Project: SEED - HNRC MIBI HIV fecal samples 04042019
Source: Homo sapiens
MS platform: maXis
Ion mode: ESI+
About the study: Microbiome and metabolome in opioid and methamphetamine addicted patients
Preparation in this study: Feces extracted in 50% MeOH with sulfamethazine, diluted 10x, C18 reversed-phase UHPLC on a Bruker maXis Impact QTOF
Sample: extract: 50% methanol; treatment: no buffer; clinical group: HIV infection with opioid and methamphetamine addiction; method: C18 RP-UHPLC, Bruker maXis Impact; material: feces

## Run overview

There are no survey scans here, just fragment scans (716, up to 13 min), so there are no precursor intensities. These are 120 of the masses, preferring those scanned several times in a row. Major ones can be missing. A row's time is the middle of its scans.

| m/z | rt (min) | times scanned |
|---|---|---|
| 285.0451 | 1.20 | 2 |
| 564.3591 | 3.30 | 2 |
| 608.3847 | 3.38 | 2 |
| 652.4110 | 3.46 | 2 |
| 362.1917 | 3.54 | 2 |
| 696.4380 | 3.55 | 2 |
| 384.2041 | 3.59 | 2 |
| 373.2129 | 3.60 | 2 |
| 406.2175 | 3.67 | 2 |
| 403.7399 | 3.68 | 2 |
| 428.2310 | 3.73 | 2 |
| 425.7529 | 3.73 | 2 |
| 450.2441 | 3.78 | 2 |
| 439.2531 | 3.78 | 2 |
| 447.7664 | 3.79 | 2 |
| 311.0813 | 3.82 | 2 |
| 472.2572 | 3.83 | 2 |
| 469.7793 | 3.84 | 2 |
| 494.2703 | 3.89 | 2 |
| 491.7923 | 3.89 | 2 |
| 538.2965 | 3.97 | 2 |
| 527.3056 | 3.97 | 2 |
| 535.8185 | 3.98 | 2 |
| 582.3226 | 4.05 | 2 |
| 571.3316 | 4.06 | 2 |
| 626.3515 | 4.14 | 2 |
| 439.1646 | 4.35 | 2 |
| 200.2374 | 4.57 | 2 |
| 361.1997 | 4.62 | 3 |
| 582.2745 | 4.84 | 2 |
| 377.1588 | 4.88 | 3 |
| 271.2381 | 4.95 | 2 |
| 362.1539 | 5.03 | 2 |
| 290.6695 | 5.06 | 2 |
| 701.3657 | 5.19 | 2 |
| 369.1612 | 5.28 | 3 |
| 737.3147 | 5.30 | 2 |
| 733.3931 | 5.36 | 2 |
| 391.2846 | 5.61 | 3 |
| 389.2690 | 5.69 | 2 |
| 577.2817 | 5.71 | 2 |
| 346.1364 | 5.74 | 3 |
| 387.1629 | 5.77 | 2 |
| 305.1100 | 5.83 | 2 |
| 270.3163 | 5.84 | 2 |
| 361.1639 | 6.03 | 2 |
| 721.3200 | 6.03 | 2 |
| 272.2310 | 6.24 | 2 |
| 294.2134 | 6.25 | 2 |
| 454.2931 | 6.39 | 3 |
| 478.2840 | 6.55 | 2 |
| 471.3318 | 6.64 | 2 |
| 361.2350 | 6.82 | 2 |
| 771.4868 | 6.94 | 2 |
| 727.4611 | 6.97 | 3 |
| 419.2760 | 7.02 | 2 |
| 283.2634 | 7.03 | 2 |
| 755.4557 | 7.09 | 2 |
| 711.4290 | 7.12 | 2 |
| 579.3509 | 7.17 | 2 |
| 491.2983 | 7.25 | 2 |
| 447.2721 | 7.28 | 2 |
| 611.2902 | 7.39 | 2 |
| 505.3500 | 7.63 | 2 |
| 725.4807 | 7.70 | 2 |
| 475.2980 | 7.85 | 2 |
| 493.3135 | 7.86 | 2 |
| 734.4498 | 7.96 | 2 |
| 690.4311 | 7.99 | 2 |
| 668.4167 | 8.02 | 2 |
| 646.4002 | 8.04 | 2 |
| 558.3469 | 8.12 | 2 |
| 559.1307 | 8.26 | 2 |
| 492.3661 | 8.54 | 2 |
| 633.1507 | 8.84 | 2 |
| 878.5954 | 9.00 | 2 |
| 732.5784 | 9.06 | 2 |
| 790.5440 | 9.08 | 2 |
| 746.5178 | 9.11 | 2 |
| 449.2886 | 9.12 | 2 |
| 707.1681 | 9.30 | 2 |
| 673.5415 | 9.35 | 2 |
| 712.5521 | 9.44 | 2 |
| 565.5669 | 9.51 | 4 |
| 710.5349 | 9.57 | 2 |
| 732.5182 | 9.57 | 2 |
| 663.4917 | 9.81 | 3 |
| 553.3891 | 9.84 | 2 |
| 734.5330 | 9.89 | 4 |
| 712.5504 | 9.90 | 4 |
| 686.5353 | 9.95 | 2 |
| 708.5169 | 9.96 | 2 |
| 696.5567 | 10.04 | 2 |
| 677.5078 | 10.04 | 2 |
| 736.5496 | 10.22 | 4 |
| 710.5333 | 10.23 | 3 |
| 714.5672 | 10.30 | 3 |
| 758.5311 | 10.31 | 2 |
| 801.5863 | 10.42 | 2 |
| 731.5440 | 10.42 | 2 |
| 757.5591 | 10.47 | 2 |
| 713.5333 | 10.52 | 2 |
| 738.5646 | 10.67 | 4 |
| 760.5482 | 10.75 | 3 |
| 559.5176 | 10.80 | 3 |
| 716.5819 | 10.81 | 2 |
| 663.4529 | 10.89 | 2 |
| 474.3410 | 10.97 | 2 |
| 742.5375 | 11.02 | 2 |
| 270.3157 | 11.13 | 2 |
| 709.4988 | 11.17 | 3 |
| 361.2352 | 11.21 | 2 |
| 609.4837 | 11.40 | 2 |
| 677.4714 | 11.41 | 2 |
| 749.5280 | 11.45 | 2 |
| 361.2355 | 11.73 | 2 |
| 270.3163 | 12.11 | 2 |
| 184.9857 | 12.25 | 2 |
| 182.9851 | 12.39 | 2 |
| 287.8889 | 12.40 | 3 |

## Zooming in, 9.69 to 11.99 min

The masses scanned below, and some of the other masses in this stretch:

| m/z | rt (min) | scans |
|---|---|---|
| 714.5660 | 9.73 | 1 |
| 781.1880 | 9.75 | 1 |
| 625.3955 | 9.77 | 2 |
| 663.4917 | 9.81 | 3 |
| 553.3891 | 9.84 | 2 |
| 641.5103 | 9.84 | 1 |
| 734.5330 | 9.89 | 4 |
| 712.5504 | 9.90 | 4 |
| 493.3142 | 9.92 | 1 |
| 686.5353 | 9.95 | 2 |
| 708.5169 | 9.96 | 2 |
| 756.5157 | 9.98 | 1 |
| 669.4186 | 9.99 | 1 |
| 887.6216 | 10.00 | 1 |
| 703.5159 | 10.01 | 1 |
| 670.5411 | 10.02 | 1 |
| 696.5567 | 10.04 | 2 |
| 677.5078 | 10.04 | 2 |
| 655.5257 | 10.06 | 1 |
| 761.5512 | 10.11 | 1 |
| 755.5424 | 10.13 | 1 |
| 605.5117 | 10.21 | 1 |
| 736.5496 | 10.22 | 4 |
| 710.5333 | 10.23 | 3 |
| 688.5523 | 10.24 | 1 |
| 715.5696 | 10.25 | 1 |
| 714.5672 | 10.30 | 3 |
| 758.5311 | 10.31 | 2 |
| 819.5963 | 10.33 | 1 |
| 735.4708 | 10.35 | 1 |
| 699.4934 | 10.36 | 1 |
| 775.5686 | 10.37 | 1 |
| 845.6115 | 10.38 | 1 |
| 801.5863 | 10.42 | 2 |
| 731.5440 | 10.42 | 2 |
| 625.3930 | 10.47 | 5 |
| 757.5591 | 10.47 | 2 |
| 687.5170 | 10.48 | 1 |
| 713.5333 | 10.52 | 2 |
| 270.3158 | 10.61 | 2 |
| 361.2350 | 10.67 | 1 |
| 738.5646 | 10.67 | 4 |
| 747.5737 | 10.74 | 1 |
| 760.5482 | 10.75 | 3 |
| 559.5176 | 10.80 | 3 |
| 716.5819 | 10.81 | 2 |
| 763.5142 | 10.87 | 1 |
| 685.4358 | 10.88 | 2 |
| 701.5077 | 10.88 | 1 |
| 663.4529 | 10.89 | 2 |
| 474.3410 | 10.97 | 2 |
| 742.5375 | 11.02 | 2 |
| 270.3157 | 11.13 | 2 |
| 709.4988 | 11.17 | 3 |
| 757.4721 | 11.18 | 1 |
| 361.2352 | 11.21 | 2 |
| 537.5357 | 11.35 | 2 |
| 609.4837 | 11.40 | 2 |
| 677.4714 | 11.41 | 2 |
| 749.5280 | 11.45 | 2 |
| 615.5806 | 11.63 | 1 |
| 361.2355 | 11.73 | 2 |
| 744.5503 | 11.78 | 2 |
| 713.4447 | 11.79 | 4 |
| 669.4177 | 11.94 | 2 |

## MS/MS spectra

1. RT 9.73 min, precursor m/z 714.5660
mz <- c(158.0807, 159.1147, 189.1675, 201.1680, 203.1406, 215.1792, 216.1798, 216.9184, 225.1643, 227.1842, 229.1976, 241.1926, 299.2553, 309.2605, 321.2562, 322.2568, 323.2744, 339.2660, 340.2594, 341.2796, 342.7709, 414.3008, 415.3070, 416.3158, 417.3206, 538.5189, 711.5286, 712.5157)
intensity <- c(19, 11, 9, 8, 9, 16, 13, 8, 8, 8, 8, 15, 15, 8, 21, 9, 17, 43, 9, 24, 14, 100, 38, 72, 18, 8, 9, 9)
Tentative composition C44H76NO6+.
Possible structures for C44H75NO6 [M+H]+ (probability):
- CCCCCCC(O)CC=CCCCCCCCC(=O)OC1CCC2(C)C(CCC3C2CCC2(C)C(C(C)CCC(=O)NCC(=O)O)CCC32)C1 (in silico): 0.08
- CCCCCCC(O)CC=CCCCCCCCC(=O)OC1CC2C(CCC3CCCCC32C)C2CCC(C(C)CCC(=O)NCC(=O)O)C12C (in silico): 0.03
- something else: 0.89
Annotated peaks:
- 158.0807 = C7H12NO3+
- 215.1792 = C16H23+
- 225.1643 = C17H21+
- 323.2744 = C24H35+
- 414.3008 = C26H40NO3+
- 416.3158 = C26H42NO3+
- 538.5189 = C34H68NO3+ (C10H8O3 lost)

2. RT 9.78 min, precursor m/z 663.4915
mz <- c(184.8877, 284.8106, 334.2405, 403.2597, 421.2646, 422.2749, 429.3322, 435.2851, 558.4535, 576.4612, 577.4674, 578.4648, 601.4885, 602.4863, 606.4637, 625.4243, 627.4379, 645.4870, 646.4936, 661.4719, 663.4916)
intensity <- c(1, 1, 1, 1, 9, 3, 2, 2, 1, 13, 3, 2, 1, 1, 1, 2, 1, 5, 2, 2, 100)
Ion formula C36H68N2NaO7+; adduct and structure open. This scan alone may not settle the call.

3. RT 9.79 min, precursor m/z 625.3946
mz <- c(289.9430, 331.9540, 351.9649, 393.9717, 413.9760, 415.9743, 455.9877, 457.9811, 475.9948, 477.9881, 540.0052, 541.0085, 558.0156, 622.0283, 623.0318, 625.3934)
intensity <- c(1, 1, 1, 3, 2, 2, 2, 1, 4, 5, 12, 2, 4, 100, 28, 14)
Tentative composition C32H58NaO10+. This ion alone may not settle the call. Much of the strong signal is not assigned to this ion.

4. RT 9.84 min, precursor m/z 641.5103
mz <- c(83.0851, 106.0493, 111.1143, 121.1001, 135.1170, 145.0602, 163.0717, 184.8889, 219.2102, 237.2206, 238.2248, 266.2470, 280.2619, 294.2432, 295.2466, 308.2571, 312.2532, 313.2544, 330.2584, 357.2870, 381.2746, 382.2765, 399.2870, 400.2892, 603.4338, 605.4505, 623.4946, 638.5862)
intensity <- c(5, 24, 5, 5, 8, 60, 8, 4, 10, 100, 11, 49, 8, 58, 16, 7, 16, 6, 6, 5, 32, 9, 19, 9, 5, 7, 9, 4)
C36H69N2O7+; most likely C36H68N2O7 as [M+H]+. No structure assigned.
Possible structures for C36H68N2O7 [M+H]+ (probability):
- CC(C)CCCCCCCCCCCC(=O)OC(CCCCCCCCCCC(C)C)CC(=O)NCC(=O)NC(CO)C(=O)O: 0.09
- Topostin D (D640), CCCCCCCCCCCCCC(CC(=O)NCC(=O)NC(CO)C(=O)O)OC(=O)CCCCCCCCCCCC(C)C: 0.09
- NAGlySer 15:0/16:0, CCCCCCCCCCCCCCC(=O)OC(CCCCCCCC)CCCCCCC(=O)NCC(=O)NC(CO)C(=O)O: 0.05
- something else: 0.77
Annotated peaks:
- 83.0851 = C6H11+
- 106.0493 = C3H8NO3+
- 121.1001 = C9H13+
- 135.1170 = C10H15+
- 145.0602 = C5H9N2O3+
- 163.0717 = C5H11N2O4+
- 219.2102 = C16H27+
- 237.2206 = C16H29O+
- 266.2470 = C17H32NO+
- 294.2432 = C18H32NO2+
- 308.2571 = C19H34NO2+
- 312.2532 = C18H34NO3+
- 381.2746 = C21H37N2O4+

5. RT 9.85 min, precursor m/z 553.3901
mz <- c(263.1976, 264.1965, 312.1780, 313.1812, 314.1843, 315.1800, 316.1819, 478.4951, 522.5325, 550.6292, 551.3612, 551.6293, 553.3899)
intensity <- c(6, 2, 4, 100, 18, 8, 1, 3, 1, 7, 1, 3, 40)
C30H58NaO5S+; most likely C30H58O5S as [M+Na]+. No structure assigned.
Possible structures for C30H58O5S [M+Na]+ (probability):
- Didodecyl 3,3'-sulphinylbispropionate, CCCCCCCCCCCCOC(=O)CC[S+]([O-])CCC(=O)OCCCCCCCCCCCC: 0.37
- something else: 0.63
Annotated peaks:
- 263.1976 = C15H28NaO2+
- 313.1812 = C15H30NaO3S+
- 553.3899 = precursor

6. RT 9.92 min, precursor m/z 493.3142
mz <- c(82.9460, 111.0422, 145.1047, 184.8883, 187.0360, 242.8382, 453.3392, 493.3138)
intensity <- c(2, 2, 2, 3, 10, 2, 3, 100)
C26H46NaO7+; most likely C26H46O7 as [M+Na]+. No structure assigned. This ion alone may not settle the call.
Annotated peaks:
- 111.0422 = C4H8NaO2+
- 493.3138 = precursor

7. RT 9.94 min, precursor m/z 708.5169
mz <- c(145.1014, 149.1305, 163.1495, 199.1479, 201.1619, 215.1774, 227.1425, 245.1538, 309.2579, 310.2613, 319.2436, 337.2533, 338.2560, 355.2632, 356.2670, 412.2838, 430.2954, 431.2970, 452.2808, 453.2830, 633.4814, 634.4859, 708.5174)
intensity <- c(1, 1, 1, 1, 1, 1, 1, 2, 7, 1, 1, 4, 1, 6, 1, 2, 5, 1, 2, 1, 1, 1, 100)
C42H71NNaO6+; most likely C42H71NO6 as [M+Na]+. No structure assigned. Class: Steroids and steroid derivatives. This ion alone may not settle the call.
Annotated peaks:
- 145.1014 = C11H13+
- 199.1479 = C15H19+
- 227.1425 = C16H19O+
- 245.1538 = C16H21O2+
- 309.2579 = C23H33+
- 337.2533 = C24H33O+
- 355.2632 = C24H35O2+
- 412.2838 = C26H38NO3+
- 430.2954 = C26H40NO4+
- 708.5174 = precursor

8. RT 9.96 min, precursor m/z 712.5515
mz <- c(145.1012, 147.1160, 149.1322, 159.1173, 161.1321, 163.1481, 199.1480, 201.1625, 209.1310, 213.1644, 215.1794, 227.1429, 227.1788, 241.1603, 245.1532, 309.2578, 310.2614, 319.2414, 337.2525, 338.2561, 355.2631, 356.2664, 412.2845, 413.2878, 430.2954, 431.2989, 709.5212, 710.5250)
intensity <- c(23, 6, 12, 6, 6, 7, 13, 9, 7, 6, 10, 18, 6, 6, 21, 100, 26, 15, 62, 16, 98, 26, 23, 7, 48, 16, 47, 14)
C44H74NO6+; most likely C44H73NO6 as [M+H]+. No structure assigned.
Possible structures for C44H73NO6 [M+H]+ (probability):
- CCCCCCCCC=CCCCCCCCC(=O)OC1CCC2(C)C(CCC3C2CC(=O)C2(C)C(C(C)CCC(=O)NCC(=O)O)CCC32)C1 (in silico): 0.16
- something else: 0.84
Annotated peaks:
- 145.1012 = C11H13+
- 147.1160 = C11H15+
- 149.1322 = C11H17+
- 159.1173 = C12H15+
- 161.1321 = C12H17+
- 163.1481 = C12H19+
- 199.1480 = C15H19+
- 213.1644 = C16H21+
- 215.1794 = C16H23+
- 227.1429 = C16H19O+
- 227.1788 = C17H23+
- 245.1532 = C16H21O2+
- 309.2578 = C23H33+
- 319.2414 = C24H31+
- 337.2525 = C24H33O+
- 355.2631 = C24H35O2+
- 412.2845 = C26H38NO3+
- 430.2954 = C26H40NO4+

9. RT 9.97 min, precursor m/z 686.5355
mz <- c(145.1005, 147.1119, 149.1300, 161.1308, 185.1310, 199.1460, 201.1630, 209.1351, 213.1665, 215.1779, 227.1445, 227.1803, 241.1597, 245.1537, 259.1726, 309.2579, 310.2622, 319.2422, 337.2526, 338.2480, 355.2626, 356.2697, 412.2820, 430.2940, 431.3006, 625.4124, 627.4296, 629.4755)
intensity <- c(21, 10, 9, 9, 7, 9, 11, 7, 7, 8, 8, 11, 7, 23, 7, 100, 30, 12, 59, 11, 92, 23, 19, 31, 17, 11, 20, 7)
Appears at about the same time as scan 7, and the two masses fit one molecule, C42H71NO6, as [M+Na]+ there and [M+H]+ here. So this ion is probably C42H72NO6+.
Possible structures for C42H71NO6 [M+H]+ (probability):
- CCCCCCCCCCCCCCCC(=O)OC1CCC2(C)C(CCC3C2CC(=O)C2(C)C(C(C)CCC(=O)NCC(=O)O)CCC32)C1 (in silico): 0.18
- something else: 0.82
Annotated peaks:
- 145.1005 = C11H13+
- 201.1630 = C15H21+
- 227.1803 = C17H23+
- 245.1537 = C16H21O2+
- 309.2579 = C23H33+
- 319.2422 = C24H31+
- 337.2526 = C24H33O+
- 338.2480 = C23H32NO+
- 355.2626 = C24H35O2+
- 356.2697 = C24H36O2+•
- 412.2820 = C23H40O6+•
- 430.2940 = C26H40NO4+
- 629.4755 = C39H65O6+ (C3H7N lost)

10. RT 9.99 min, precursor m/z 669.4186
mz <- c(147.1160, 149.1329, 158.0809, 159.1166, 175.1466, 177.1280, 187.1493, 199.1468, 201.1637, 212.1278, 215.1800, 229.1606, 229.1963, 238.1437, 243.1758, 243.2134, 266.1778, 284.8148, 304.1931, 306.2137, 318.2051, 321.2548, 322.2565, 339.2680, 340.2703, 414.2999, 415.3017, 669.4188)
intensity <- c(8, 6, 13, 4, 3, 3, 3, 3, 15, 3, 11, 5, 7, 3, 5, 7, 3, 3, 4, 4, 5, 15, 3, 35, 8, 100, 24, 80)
Low-mass fragments fit 158.0809 C7H12NO3+, 149.1329 C11H17+.

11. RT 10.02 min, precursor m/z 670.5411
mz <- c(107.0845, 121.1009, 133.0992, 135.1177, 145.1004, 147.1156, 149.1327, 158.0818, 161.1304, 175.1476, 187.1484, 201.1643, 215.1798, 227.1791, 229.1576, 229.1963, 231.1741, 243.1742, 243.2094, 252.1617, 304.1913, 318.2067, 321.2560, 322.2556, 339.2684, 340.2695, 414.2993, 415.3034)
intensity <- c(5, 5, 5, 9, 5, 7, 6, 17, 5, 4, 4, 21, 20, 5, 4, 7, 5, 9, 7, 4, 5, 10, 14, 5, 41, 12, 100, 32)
Tentatively CCCCCCCCCCCCCCCC(=O)OC1CCC2(C)C(CCC3C2CC(O)C2(C)C(C(C)CCC(=O)NCC(=O)O)CCC32)C1 or a related isomer (C42H73NO6, [M+H-H2O]+).
Annotated peaks:
- 107.0845 = C8H11+
- 121.1009 = C9H13+
- 135.1177 = C10H15+
- 145.1004 = C11H13+
- 149.1327 = C11H17+
- 158.0818 = C7H12NO3+
- 175.1476 = C13H19+
- 187.1484 = C14H19+
- 201.1643 = C15H21+
- 215.1798 = C16H23+
- 227.1791 = C17H23+
- 231.1741 = C16H23O+
- 243.1742 = C17H23O+
- 304.1913 = C18H26NO3+
- 318.2067 = C19H28NO3+
- 339.2684 = C24H35O+
- 414.2993 = C26H40NO3+

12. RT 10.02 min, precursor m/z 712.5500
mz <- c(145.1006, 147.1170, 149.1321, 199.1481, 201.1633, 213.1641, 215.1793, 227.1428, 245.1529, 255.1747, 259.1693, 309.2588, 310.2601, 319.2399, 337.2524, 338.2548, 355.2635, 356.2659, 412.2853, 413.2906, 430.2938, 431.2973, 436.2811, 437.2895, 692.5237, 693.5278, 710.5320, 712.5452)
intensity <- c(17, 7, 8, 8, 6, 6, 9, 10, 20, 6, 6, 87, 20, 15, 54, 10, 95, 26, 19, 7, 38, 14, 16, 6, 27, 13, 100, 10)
C44H74NO6+; most likely C44H73NO6 as [M+H]+. No structure assigned.

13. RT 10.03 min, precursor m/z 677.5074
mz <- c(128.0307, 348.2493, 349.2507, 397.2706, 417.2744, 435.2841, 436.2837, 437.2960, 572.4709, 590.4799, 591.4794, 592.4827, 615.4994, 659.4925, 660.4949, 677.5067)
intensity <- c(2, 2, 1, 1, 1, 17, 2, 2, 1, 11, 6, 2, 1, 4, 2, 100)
Tentatively CC(C)CCCCCCCCCCCC(=O)OC(CCCCCCCCCCCC(C)C)CC(=O)NCC(=O)NC(CO)C(=O)O or a related isomer (C37H70N2O7, [M+Na]+). This scan alone may not settle the call.
Annotated peaks:
- 397.2706 = C21H37N2O5+
- 435.2841 = C22H40N2NaO5+
- 590.4799 = C36H64NO5+
- 677.5067 = precursor

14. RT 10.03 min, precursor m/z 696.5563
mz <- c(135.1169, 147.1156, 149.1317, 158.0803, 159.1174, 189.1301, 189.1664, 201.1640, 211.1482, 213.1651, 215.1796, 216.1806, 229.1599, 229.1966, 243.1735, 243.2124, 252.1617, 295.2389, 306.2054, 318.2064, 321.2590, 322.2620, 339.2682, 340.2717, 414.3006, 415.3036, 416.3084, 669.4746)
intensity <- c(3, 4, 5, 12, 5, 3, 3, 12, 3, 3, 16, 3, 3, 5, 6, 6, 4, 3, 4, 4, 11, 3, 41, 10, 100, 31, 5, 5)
Tentative composition C44H74NO5+.
Annotated peaks:
- 149.1317 = C11H17+
- 158.0803 = C7H12NO3+
- 159.1174 = C12H15+
- 201.1640 = C15H21+
- 215.1796 = C16H23+
- 243.1735 = C17H23O+
- 339.2682 = C24H35O+
- 414.3006 = C26H40NO3+

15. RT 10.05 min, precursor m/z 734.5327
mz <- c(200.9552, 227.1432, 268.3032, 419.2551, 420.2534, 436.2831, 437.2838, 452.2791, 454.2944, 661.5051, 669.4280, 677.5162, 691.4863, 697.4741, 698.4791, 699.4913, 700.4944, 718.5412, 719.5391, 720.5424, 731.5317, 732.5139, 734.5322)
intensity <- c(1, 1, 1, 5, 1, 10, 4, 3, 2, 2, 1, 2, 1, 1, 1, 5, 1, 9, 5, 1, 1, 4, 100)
Elutes with scan 8, and the two masses fit one molecule, C44H73NO6, as [M+H]+ there and [M+Na]+ here. That would make the ion C44H73NNaO6+.

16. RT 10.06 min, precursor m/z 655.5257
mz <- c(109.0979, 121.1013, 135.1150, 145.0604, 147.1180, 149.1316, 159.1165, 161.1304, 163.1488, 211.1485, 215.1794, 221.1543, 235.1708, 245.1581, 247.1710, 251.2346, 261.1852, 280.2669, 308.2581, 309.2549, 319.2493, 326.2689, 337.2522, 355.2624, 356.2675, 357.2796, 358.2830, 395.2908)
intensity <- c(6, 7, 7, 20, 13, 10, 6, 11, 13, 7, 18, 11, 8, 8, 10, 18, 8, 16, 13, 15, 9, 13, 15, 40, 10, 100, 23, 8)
Appears at about the same time as scan 13, and the two masses fit one molecule, C37H70N2O7, as [M+Na]+ there and [M+H]+ here. The ion is then C37H71N2O7+.
Annotated peaks:
- 121.1013 = C9H13+
- 145.0604 = C5H9N2O3+
- 149.1316 = C11H17+
- 159.1165 = C12H15+
- 163.1488 = C12H19+
- 211.1485 = C16H19+
- 215.1794 = C16H23+
- 221.1543 = C14H21O2+
- 261.1852 = C17H25O2+
- 308.2581 = C19H34NO2+
- 326.2689 = C19H36NO3+
- 337.2522 = C24H33O+
- 355.2624 = C24H35O2+
- 357.2796 = C24H37O2+
- 395.2908 = C22H39N2O4+

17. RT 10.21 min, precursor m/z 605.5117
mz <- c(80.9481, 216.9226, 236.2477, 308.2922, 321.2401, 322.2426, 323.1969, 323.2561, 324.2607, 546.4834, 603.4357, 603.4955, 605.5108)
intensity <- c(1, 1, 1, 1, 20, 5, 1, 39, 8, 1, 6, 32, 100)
C36H70NaO5+; most likely C36H70O5 as [M+Na]+. No structure assigned. This ion alone may not settle the call.
Annotated peaks:
- 321.2401 = C18H34NaO3+
- 323.2561 = C18H36NaO3+
- 605.5108 = precursor

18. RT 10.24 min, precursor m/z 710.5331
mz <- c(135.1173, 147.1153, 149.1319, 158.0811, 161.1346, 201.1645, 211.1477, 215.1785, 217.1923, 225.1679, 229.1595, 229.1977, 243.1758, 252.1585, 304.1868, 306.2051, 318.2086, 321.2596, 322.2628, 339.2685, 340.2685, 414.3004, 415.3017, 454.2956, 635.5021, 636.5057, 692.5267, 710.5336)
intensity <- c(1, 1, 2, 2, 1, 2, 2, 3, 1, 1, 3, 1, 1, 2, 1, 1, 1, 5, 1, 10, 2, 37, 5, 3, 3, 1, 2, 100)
C42H73NNaO6+; most likely C42H73NO6 as [M+Na]+. No structure assigned. This ion alone may not settle the call.
Annotated peaks:
- 149.1319 = C11H17+
- 158.0811 = C7H12NO3+
- 201.1645 = C15H21+
- 211.1477 = C16H19+
- 215.1785 = C16H23+
- 229.1595 = C16H21O+
- 252.1585 = C14H22NO3+
- 339.2685 = C24H35O+
- 414.3004 = C26H40NO3+
- 710.5336 = precursor

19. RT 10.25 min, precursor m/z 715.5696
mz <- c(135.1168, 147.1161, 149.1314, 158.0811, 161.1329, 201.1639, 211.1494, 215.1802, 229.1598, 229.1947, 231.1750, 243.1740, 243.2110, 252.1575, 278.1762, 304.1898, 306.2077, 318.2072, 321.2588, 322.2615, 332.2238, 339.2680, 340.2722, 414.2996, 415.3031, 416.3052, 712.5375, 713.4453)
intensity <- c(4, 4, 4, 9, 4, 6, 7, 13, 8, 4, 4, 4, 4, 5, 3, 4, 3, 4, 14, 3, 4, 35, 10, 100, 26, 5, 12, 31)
C44H76NO6+; most likely C44H75NO6 as [M+H]+. No structure assigned. The selected precursor is its M+1 isotope peak.

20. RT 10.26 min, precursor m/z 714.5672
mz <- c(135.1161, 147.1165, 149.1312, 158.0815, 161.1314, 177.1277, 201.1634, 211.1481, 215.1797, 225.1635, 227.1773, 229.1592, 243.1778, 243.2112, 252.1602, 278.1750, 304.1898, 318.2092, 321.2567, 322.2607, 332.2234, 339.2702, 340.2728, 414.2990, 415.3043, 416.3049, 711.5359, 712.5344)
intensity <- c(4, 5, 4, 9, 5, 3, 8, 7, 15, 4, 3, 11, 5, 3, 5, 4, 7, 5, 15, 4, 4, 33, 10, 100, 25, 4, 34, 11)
C44H76NO6+; most likely C44H75NO6 as [M+H]+. No structure assigned.
Possible structures for C44H75NO6 [M+H]+ (probability):
- CCCCCCCCC=CCCCCCCCC(=O)OC1CCC2(C)C(CCC3C2CC(O)C2(C)C(C(C)CCC(=O)NCC(=O)O)CCC32)C1 (in silico): 0.14
- something else: 0.86
Annotated peaks:
- 135.1161 = C10H15+
- 147.1165 = C11H15+
- 158.0815 = C7H12NO3+
- 161.1314 = C12H17+
- 201.1634 = C15H21+
- 211.1481 = C16H19+
- 215.1797 = C16H23+
- 229.1592 = C16H21O+
- 252.1602 = C14H22NO3+
- 278.1750 = C16H24NO3+
- 304.1898 = C18H26NO3+
- 321.2567 = C24H33+
- 414.2990 = C26H40NO3+

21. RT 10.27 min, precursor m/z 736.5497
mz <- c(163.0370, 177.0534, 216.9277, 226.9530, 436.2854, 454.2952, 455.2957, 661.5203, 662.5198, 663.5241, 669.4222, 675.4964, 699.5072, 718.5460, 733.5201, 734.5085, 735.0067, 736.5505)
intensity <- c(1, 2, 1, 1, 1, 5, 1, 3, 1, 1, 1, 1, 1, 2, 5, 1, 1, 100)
Tentative composition C44H75NNaO6+. This scan alone may not settle the call.

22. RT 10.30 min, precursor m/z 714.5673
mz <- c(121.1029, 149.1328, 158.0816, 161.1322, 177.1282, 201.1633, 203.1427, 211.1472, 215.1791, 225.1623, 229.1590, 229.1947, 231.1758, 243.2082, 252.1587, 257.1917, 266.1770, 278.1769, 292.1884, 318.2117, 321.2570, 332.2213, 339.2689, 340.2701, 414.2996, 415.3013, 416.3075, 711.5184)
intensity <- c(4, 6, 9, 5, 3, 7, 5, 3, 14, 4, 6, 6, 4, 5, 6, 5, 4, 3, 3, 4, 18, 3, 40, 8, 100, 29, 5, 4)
C44H76NO6+; most likely C44H75NO6 as [M+H]+. No structure assigned.
Possible structures for C44H75NO6 [M+H]+ (probability):
- CCCCCCCCC=CCCCCCCCC(=O)OC1CCC2(C)C(CCC3C2CC(O)C2(C)C(C(C)CCC(=O)NCC(=O)O)CCC32)C1 (in silico): 0.14
- something else: 0.86
Annotated peaks:
- 149.1328 = C11H17+
- 158.0816 = C7H12NO3+
- 161.1322 = C12H17+
- 201.1633 = C15H21+
- 203.1427 = C14H19O+
- 215.1791 = C16H23+
- 229.1590 = C16H21O+
- 229.1947 = C17H25+
- 252.1587 = C14H22NO3+
- 321.2570 = C24H33+
- 339.2689 = C24H35O+
- 414.2996 = C26H40NO3+

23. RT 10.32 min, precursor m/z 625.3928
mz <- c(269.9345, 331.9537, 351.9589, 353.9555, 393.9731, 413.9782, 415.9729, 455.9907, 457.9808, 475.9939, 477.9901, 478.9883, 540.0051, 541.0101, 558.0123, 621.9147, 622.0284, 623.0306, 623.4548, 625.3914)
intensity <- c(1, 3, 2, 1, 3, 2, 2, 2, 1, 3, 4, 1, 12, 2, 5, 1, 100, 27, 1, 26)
Tentative composition C32H58NaO10+. This ion alone may not settle the call. Much of the strong signal is not assigned to this ion.

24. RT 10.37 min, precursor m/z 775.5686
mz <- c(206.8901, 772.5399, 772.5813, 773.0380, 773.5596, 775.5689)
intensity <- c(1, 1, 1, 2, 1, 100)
Tentative composition C44H80NaO9+. This ion alone may not settle the call.

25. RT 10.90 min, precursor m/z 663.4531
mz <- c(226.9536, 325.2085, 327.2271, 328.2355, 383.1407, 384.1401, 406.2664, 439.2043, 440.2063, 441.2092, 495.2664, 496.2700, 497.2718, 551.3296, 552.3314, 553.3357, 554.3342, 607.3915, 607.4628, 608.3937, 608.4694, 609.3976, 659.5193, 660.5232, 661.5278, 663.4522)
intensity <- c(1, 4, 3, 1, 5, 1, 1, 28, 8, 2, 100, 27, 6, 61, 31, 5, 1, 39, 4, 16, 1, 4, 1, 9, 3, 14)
[M+H]+, C42H63O4P, CC(C)(C)c1ccc(OP(=O)(Oc2ccc(C(C)(C)C)cc2C(C)(C)C)Oc2ccc(C(C)(C)C)cc2C(C)(C)C)c(C(C)(C)C)c1, Tris(2,4-di-tert-butylphenyl)phosphate [level 2].
Annotated peaks:
- 383.1407 = C22H24O4P+
- 439.2043 = C26H32O4P+
- 495.2664 = C30H40O4P+ (C12H24 lost)
- 551.3296 = C34H48O4P+ (C8H16 lost)
- 607.3915 = C38H56O4P+ (C4H8 lost)
- 663.4522 = precursor

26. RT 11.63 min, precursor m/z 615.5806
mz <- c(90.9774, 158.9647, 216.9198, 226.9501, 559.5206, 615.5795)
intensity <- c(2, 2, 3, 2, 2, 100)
Likely inorganic or metal-containing ion.

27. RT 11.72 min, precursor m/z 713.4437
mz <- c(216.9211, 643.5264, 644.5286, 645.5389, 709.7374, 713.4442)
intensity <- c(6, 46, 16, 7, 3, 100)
Tentative composition C36H66NaO12+. This ion alone may not settle the call.

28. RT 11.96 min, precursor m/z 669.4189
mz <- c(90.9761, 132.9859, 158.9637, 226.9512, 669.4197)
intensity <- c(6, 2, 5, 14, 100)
Ion formula C34H62NaO11+; adduct and structure open. This ion alone may not settle the call.

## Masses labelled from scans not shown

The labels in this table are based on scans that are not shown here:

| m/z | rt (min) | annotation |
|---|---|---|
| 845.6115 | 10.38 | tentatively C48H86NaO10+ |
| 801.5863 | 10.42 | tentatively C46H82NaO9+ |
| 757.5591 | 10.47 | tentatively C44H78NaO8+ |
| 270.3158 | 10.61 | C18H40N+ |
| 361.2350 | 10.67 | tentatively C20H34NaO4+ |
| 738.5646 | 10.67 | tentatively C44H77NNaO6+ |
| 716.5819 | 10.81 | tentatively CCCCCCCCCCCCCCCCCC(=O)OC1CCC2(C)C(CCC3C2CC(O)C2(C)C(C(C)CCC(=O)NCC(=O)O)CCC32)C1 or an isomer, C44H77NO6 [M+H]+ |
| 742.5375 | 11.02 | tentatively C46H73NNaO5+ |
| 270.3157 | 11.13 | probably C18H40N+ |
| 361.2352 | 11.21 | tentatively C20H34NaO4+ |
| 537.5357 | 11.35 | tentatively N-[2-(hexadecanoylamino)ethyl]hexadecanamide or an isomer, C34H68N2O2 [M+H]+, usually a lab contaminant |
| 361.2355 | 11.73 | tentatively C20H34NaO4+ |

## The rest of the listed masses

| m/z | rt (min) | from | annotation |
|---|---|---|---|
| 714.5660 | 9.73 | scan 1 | tentatively C44H76NO6+ |
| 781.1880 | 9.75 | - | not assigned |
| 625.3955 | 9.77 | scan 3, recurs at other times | tentatively C32H58NaO10+ (the spectrum may be mixed) (perhaps background, or a peak's tail) |
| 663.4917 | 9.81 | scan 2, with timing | probably [M+Na]+ of the molecule that gives 641.5103 (C36H68N2O7) |
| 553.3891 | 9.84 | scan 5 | probably C30H58O5S [M+Na]+ |
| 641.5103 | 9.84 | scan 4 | probably C36H68N2O7 [M+H]+ |
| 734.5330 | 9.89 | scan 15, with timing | probably [M+Na]+ of the molecule that gives 712.5504 (C44H73NO6) |
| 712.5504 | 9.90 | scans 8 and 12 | probably C44H73NO6 [M+H]+ |
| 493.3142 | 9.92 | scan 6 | probably C26H46O7 [M+Na]+ |
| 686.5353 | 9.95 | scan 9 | probably C42H71NO6 [M+H]+ |
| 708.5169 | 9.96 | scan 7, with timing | probably [M+Na]+ of the molecule that gives 686.5353 (C42H71NO6) |
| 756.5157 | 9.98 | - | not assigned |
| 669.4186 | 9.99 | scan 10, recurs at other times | not assigned (perhaps background, or a peak's tail) |
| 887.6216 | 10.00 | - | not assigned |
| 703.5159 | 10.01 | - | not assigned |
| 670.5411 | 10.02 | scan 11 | tentatively CCCCCCCCCCCCCCCC(=O)OC1CCC2(C)C(CCC3C2CC(O)C2(C)C(C(C)CCC(=O)NCC(=O)O)CCC32)C1 or an isomer, C42H73NO6 [M+H-H2O]+ |
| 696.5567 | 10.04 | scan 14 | tentatively C44H74NO5+ |
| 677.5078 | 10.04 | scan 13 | tentatively CC(C)CCCCCCCCCCCC(=O)OC(CCCCCCCCCCCC(C)C)CC(=O)NCC(=O)NC(CO)C(=O)O or an isomer, C37H70N2O7 [M+Na]+ |
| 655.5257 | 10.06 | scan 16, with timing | probably [M+H]+ of the molecule that gives 677.5078 (C37H70N2O7) |
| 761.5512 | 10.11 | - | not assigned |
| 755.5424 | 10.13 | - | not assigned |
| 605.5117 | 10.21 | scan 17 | probably C36H70O5 [M+Na]+ |
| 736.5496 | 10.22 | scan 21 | tentatively C44H75NNaO6+ |
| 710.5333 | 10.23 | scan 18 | probably C42H73NO6 [M+Na]+ |
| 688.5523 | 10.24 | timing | probably [M+H]+ of the molecule that gives 710.5333 (C42H73NO6) |
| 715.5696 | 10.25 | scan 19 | perhaps an isotope peak of C44H76NO6+ |
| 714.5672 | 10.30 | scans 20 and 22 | probably C44H75NO6 [M+H]+ |
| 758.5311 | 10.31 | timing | probably [M+2Na-H]+ of the molecule that gives 714.5672 (C44H75NO6) |
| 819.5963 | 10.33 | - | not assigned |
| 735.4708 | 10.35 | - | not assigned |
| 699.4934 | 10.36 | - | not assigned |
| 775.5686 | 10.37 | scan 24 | tentatively C44H80NaO9+ |
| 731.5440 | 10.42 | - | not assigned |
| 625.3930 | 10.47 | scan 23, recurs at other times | tentatively C32H58NaO10+ (the spectrum may be mixed) (perhaps background, or a peak's tail) |
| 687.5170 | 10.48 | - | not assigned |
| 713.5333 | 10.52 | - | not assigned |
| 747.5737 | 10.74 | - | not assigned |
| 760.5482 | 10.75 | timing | probably [M+2Na-H]+ of the molecule that gives 716.5819 (C44H77NO6) |
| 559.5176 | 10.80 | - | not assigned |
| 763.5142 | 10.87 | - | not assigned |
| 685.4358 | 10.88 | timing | probably [M+Na]+ of the molecule that gives 663.4529 (putatively Tris(2,4-di-tert-butylphenyl)phosphate), usually a lab contaminant |
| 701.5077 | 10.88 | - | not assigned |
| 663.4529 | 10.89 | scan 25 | putatively Tris(2,4-di-tert-butylphenyl)phosphate, C42H63O4P [M+H]+, usually a lab contaminant |
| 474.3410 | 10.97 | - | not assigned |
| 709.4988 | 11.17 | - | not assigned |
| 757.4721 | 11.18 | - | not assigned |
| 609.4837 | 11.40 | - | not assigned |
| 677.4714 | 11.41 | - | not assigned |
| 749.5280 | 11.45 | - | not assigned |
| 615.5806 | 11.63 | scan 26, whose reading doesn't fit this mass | not assigned |
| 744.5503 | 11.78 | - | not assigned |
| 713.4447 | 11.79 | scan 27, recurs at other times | tentatively C36H66NaO12+ (perhaps background, or a peak's tail) |
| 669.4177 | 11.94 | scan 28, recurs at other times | probably C34H62NaO11+ (perhaps background, or a peak's tail) |

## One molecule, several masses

- At 9.84 min, 2 masses probably come from one molecule, C36H68N2O7: 641.5103 [M+H]+ and 663.4917 [M+Na]+.
- At 9.90 min, 2 masses probably come from one molecule, C44H73NO6: 712.5504 [M+H]+ and 734.5330 [M+Na]+.
- At 9.95 min, 2 masses probably come from one molecule, C42H71NO6: 686.5353 [M+H]+ and 708.5169 [M+Na]+.
- At 10.04 min, 2 masses probably come from one molecule, tentatively CC(C)CCCCCCCCCCCC(=O)OC(CCCCCCCCCCCC(C)C)CC(=O)NCC(=O)NC(CO)C(=O)O or an isomer (C37H70N2O7): 677.5078 [M+Na]+ and 655.5257 [M+H]+.
- At 10.23 min, 2 masses probably come from one molecule, C42H73NO6: 710.5333 [M+Na]+ and 688.5523 [M+H]+.
- At 10.30 min, 2 masses probably come from one molecule, C44H75NO6: 714.5672 [M+H]+ and 758.5311 [M+2Na-H]+.
- At 10.81 min, 2 masses probably come from one molecule, tentatively CCCCCCCCCCCCCCCCCC(=O)OC1CCC2(C)C(CCC3C2CC(O)C2(C)C(C(C)CCC(=O)NCC(=O)O)CCC32)C1 or an isomer (C44H77NO6): 716.5819 [M+H]+ and 760.5482 [M+2Na-H]+.
- At 10.89 min, 2 masses probably come from one molecule, putatively Tris(2,4-di-tert-butylphenyl)phosphate (C42H63O4P), usually a lab contaminant: 663.4529 [M+H]+ and 685.4358 [M+Na]+.